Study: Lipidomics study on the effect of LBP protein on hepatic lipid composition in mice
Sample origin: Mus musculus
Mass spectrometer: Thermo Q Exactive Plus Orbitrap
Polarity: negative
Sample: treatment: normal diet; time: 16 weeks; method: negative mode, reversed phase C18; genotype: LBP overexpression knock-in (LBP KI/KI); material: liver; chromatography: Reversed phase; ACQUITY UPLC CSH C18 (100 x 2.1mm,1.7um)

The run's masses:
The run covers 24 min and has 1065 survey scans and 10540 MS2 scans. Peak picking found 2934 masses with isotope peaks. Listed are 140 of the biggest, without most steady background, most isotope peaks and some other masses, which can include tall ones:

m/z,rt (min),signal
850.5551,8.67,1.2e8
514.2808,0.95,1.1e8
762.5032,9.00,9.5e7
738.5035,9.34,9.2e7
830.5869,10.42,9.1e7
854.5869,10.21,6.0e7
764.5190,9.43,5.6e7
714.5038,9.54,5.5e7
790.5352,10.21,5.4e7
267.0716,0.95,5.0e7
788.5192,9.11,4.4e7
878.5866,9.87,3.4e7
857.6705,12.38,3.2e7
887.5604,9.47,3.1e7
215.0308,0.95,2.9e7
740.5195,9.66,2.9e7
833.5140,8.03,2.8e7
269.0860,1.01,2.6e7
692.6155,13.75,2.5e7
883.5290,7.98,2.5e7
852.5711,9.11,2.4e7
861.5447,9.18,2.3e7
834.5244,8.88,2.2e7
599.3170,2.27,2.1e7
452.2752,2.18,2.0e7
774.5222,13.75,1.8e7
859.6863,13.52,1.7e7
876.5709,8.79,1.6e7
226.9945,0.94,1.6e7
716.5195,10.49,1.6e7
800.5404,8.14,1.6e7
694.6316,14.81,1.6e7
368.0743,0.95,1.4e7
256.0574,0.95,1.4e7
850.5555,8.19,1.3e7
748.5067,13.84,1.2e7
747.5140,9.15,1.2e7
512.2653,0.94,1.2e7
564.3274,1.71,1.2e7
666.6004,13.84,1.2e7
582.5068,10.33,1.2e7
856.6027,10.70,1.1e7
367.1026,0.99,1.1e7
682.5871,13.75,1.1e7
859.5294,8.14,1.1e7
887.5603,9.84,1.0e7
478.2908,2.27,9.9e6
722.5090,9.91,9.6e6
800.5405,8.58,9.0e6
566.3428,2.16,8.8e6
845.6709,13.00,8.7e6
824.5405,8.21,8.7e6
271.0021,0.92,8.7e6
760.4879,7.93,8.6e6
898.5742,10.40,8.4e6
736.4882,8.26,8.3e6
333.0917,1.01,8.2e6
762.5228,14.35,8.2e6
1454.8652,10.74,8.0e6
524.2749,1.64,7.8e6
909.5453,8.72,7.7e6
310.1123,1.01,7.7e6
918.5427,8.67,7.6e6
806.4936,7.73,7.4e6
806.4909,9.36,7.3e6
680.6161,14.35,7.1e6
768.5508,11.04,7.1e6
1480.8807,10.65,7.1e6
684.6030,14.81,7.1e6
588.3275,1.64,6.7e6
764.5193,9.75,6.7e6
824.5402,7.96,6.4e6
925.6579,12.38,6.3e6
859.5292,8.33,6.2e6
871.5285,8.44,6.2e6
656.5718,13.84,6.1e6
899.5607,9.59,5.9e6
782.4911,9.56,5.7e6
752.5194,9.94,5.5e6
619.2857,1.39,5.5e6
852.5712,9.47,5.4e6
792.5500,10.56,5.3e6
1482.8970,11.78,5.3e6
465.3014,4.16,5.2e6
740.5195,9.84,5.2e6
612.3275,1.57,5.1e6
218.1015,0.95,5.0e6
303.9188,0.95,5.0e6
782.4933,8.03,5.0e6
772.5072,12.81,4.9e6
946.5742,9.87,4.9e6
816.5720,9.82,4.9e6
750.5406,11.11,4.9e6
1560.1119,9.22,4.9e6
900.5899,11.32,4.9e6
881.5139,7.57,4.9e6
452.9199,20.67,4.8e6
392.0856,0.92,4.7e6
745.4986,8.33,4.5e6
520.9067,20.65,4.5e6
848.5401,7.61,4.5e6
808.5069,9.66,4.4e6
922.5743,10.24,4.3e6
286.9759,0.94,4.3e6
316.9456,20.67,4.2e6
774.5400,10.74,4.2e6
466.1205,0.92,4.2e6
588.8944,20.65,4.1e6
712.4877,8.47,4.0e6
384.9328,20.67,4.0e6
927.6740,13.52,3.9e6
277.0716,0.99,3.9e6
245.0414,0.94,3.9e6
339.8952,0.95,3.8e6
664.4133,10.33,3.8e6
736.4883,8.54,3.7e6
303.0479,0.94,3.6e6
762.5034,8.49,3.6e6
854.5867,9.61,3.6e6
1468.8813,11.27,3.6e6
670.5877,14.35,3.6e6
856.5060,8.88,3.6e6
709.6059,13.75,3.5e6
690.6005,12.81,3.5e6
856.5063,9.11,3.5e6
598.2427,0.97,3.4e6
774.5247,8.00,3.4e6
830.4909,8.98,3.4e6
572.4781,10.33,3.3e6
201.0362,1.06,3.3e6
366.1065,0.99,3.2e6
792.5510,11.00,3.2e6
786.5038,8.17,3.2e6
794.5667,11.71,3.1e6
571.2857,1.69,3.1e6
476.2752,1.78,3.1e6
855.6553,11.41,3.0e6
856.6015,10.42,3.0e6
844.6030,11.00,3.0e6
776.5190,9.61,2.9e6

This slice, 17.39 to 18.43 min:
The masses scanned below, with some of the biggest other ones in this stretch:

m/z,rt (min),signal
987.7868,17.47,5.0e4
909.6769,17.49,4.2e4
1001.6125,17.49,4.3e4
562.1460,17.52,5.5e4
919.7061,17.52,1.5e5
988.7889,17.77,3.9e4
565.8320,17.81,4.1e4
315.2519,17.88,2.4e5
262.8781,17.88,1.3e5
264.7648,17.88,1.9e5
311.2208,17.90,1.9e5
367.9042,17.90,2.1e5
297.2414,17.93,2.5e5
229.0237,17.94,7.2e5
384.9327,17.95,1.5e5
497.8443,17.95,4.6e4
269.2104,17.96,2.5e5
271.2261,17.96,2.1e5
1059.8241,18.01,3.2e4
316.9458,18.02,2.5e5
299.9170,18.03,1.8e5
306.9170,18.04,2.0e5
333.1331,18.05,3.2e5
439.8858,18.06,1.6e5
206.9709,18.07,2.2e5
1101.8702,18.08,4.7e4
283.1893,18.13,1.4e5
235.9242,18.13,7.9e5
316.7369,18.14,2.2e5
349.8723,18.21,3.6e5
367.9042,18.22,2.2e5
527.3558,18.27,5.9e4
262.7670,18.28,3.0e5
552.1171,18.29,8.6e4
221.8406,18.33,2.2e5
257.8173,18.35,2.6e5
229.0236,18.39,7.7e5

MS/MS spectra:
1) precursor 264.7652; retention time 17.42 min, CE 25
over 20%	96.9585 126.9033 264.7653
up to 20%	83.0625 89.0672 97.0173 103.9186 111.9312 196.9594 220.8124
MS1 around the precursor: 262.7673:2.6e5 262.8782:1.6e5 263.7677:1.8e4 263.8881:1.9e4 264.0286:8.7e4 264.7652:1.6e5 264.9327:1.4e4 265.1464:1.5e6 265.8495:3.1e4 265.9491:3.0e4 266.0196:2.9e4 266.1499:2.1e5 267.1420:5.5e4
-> Reads as inorganic or metal-containing ion. The spectrum may be mixed.

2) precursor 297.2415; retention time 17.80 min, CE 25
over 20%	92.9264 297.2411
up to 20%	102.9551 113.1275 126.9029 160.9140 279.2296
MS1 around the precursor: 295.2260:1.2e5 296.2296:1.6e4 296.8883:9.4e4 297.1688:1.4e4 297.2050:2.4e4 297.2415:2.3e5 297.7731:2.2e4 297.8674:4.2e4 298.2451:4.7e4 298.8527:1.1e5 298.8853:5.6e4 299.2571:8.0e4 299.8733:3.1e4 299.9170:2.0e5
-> Reads as inorganic or metal-containing ion.

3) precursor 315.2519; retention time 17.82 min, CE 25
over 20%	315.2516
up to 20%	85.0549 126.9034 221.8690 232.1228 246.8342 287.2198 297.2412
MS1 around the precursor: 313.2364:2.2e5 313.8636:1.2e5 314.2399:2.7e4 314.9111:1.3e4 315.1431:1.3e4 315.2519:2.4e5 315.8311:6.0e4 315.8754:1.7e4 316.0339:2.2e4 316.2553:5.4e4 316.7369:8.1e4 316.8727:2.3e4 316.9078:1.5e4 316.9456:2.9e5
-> Ion formula C18H35O4-; adduct and structure open. A better scan would help confirm this.

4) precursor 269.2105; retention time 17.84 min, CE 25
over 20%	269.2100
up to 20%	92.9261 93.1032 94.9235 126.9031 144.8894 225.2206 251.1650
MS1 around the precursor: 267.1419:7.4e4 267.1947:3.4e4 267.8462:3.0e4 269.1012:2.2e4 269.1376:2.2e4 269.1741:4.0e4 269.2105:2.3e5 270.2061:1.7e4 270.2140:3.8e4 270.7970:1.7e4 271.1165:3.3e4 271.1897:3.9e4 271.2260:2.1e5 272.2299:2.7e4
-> Ion formula probably C16H29O3-.

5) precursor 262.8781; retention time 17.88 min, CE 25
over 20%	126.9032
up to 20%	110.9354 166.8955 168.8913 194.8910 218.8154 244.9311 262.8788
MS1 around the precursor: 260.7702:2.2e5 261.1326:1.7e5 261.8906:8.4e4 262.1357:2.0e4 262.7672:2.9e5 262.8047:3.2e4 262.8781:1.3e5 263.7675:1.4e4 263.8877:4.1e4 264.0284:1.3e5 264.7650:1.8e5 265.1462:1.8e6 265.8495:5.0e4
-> Reads as inorganic or metal-containing ion. The spectrum may be mixed.

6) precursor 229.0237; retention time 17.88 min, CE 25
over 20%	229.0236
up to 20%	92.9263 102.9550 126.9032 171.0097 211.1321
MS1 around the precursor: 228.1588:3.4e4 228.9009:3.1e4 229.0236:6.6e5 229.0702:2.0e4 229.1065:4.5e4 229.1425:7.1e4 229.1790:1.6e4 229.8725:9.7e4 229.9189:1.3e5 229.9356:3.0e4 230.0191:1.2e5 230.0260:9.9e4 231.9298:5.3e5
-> Reads as inorganic or metal-containing ion.

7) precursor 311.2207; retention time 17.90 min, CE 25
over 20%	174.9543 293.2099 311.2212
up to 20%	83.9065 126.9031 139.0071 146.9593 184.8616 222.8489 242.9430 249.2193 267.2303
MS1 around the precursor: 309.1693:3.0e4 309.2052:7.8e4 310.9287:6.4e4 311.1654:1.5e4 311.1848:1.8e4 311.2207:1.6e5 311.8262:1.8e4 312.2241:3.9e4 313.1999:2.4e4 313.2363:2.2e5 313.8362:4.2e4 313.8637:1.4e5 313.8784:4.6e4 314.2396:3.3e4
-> Ion formula probably C18H31O4-.

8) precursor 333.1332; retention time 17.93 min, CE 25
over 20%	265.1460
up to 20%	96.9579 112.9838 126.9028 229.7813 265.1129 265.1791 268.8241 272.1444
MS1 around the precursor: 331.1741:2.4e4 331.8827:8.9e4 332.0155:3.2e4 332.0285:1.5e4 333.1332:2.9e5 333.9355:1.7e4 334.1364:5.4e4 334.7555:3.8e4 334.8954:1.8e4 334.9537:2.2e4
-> [M-H+HCOONa]- of C12H26O4S; a weak lead is Dodecyl sulfate, CCCCCCCCCCCCOS(=O)(=O)O or something close to it. Another ion of the same compound would help confirm this.

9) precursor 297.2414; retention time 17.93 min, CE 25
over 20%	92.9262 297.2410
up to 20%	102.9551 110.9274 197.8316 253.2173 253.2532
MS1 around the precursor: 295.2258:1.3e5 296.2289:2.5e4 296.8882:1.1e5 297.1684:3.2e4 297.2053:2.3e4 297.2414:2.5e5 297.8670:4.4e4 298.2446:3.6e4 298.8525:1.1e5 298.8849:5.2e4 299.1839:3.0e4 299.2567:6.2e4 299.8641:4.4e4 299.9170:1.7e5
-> Reads as inorganic or metal-containing ion.

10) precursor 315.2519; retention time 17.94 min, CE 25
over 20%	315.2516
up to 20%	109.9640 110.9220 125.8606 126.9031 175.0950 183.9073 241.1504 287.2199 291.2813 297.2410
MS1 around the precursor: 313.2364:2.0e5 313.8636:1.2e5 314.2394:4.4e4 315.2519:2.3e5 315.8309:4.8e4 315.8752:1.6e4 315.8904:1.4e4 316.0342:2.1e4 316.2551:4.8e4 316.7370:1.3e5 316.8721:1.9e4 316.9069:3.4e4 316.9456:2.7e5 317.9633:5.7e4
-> Ion formula probably C18H35O4-.

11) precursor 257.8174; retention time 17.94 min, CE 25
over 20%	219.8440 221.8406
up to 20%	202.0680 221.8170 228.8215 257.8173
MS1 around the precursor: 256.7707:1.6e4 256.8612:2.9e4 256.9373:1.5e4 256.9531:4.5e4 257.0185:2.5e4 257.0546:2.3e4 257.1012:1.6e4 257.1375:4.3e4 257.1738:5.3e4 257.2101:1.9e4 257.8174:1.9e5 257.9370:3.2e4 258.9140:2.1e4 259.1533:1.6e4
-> Reads as inorganic or metal-containing ion. A better scan would help confirm this.

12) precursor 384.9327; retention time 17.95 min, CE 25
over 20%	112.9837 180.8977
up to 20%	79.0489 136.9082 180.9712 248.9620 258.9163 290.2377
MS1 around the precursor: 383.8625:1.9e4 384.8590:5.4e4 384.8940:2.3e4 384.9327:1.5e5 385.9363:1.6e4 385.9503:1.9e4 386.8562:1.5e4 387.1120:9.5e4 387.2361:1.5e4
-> Reads as inorganic or metal-containing ion.

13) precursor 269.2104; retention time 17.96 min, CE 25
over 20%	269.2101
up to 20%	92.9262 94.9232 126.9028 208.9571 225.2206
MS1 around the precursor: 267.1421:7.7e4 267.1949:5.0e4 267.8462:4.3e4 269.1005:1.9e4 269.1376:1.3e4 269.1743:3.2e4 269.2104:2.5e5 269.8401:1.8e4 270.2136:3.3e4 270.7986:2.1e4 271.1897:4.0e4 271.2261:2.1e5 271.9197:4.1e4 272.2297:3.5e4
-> Ion formula C16H29O3-; adduct and structure open. A better scan would help confirm this.

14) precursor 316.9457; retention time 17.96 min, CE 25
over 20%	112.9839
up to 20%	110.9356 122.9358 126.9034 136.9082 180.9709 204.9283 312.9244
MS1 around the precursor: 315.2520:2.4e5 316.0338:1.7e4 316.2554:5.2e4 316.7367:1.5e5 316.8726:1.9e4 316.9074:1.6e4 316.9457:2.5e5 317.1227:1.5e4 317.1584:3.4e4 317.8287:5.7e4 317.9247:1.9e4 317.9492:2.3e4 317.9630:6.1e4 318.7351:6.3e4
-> Reads as inorganic or metal-containing ion.

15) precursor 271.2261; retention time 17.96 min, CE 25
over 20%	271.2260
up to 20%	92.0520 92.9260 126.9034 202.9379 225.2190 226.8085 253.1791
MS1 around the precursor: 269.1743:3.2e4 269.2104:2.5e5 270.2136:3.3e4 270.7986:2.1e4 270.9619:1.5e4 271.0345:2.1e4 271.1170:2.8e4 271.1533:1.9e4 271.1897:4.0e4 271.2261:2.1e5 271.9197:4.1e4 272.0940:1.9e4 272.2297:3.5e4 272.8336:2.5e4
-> Ion formula probably C16H31O3-. A better scan would help confirm this.

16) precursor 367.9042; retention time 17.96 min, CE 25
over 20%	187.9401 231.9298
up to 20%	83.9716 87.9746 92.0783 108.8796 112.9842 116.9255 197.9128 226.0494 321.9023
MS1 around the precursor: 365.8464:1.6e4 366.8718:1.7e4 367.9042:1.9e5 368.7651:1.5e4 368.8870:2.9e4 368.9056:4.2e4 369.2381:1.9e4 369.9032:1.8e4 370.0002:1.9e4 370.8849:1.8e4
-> Reads as inorganic or metal-containing ion.

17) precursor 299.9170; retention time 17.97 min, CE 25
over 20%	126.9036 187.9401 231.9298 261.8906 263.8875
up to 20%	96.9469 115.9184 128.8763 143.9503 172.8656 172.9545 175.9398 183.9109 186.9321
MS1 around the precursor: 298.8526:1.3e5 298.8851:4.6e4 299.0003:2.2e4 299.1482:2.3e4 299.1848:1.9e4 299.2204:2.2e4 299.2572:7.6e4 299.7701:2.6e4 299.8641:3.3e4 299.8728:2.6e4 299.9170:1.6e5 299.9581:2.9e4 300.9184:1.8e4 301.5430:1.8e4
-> Reads as inorganic or metal-containing ion.

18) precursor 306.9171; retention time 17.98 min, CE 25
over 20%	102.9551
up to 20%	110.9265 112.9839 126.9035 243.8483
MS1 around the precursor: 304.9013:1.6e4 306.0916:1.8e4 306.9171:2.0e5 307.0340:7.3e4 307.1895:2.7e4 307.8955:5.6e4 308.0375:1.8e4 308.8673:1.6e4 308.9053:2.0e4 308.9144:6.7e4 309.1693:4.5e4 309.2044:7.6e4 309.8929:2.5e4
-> Reads as inorganic or metal-containing ion.

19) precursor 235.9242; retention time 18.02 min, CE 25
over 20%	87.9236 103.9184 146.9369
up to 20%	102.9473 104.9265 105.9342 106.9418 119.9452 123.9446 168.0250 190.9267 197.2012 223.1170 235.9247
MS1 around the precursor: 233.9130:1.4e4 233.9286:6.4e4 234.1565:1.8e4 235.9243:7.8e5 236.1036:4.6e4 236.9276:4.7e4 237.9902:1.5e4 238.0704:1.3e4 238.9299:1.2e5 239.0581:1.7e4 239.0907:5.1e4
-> Reads as inorganic or metal-containing ion.

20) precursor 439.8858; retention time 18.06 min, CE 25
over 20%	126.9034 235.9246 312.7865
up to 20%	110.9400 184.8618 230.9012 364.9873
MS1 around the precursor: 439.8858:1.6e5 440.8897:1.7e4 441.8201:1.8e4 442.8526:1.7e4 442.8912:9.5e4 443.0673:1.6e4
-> Reads as inorganic or metal-containing ion.

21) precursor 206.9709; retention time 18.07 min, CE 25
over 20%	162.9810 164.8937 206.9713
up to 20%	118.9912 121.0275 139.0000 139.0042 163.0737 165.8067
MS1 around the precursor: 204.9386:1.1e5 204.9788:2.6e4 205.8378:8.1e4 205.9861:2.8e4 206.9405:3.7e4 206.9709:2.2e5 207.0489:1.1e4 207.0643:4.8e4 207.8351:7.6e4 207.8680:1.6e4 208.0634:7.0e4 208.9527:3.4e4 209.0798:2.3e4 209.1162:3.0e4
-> Reads as inorganic or metal-containing ion.

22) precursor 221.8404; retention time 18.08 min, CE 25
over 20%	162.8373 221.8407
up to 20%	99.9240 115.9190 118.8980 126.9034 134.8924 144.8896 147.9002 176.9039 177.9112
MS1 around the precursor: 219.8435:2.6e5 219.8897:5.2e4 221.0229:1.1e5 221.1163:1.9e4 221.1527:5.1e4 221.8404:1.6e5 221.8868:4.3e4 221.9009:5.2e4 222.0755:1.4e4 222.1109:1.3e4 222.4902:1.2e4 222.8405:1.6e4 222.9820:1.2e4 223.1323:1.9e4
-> Reads as inorganic or metal-containing ion.

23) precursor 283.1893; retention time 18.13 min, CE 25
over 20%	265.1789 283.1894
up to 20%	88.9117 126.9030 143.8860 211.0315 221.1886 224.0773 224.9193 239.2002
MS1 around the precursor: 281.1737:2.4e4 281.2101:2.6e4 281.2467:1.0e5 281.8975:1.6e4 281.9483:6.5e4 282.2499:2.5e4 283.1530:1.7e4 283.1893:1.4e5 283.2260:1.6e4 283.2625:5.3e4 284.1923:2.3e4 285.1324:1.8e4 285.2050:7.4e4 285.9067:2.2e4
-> Ion formula C16H27O4-; adduct and structure open. A better scan would help confirm this.

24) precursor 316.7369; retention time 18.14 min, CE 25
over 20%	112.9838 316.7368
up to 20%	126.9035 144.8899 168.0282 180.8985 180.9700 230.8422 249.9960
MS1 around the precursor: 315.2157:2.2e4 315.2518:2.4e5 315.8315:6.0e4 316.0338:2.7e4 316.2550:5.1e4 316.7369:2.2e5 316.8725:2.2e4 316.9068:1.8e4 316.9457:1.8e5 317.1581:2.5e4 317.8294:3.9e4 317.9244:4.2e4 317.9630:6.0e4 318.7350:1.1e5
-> Reads as inorganic or metal-containing ion. A better scan would help confirm this. The spectrum may be mixed.

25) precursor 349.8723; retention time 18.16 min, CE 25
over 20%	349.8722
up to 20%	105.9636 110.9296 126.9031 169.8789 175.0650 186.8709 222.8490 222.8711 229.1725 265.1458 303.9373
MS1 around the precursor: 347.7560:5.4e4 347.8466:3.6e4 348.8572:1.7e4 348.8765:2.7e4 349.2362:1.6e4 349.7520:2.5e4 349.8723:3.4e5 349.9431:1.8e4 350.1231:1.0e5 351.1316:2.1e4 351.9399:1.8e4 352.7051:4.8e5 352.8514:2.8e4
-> Reads as inorganic or metal-containing ion.

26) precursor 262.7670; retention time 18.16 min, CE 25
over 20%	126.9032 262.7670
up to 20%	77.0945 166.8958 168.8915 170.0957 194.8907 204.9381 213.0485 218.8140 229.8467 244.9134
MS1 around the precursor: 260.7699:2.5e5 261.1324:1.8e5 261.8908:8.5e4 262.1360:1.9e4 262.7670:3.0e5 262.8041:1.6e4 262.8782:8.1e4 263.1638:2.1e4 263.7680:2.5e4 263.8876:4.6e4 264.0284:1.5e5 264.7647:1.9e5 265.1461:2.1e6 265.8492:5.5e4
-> Reads as inorganic or metal-containing ion.

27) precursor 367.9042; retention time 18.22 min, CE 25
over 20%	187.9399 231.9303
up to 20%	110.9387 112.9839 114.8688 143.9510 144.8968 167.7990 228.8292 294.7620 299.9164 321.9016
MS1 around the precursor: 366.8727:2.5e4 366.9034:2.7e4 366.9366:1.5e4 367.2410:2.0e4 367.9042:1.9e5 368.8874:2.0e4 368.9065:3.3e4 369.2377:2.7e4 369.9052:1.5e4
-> Reads as inorganic or metal-containing ion.

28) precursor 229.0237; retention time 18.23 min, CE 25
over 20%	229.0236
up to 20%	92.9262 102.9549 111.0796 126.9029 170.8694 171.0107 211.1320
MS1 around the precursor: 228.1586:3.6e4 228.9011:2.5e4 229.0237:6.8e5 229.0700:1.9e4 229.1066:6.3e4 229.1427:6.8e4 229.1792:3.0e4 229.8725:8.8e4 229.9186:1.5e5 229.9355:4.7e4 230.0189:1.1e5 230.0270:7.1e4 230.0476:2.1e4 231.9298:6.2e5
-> Reads as inorganic or metal-containing ion.

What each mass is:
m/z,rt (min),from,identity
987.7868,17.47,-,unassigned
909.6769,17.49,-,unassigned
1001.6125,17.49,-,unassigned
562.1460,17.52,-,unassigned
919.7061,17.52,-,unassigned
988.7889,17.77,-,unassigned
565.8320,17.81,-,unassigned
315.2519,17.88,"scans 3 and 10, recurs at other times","probably C18H35O4- (perhaps background, or a peak's tail)"
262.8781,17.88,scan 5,probably an inorganic or metal-containing ion
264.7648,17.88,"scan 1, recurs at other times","probably an inorganic or metal-containing ion (perhaps background, or a peak's tail)"
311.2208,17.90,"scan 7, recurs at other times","tentatively C18H31O4- (perhaps background, or a peak's tail)"
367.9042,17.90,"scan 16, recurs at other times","probably an inorganic or metal-containing ion (perhaps background, or a peak's tail)"
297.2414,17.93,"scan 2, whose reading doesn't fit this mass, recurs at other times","unassigned (perhaps background, or a peak's tail)"
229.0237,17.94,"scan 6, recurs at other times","probably an inorganic or metal-containing ion (perhaps background, or a peak's tail)"
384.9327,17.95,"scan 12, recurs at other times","probably an inorganic or metal-containing ion (perhaps background, or a peak's tail)"
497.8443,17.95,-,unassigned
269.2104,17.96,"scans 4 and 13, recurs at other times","tentatively C16H29O3- (perhaps background, or a peak's tail)"
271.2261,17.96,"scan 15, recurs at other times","tentatively C16H31O3- (perhaps background, or a peak's tail)"
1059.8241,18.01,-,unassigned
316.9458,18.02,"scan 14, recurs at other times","probably an inorganic or metal-containing ion (perhaps background, or a peak's tail)"
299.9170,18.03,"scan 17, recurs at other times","probably an inorganic or metal-containing ion (perhaps background, or a peak's tail)"
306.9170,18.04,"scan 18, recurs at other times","probably an inorganic or metal-containing ion (perhaps background, or a peak's tail)"
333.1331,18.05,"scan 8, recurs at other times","tentatively Dodecyl sulfate or an isomer, C12H26O4S [M-H+HCOONa]-, usually a lab contaminant (perhaps background, or a peak's tail)"
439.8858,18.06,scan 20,probably an inorganic or metal-containing ion
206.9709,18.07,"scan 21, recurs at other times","probably an inorganic or metal-containing ion (perhaps background, or a peak's tail)"
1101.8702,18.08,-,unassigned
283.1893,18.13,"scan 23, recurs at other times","probably C16H27O4- (perhaps background, or a peak's tail)"
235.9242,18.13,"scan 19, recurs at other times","probably an inorganic or metal-containing ion (perhaps background, or a peak's tail)"
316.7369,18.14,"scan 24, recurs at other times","probably an inorganic or metal-containing ion (perhaps background, or a peak's tail)"
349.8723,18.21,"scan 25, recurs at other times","probably an inorganic or metal-containing ion (perhaps background, or a peak's tail)"
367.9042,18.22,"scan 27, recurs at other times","probably an inorganic or metal-containing ion (perhaps background, or a peak's tail)"
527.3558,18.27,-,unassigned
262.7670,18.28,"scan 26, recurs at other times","probably an inorganic or metal-containing ion (perhaps background, or a peak's tail)"
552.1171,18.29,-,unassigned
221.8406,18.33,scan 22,probably an inorganic or metal-containing ion
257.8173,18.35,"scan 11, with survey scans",probably an isotope peak of 255.8203
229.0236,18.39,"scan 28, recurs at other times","probably an inorganic or metal-containing ion (perhaps background, or a peak's tail)"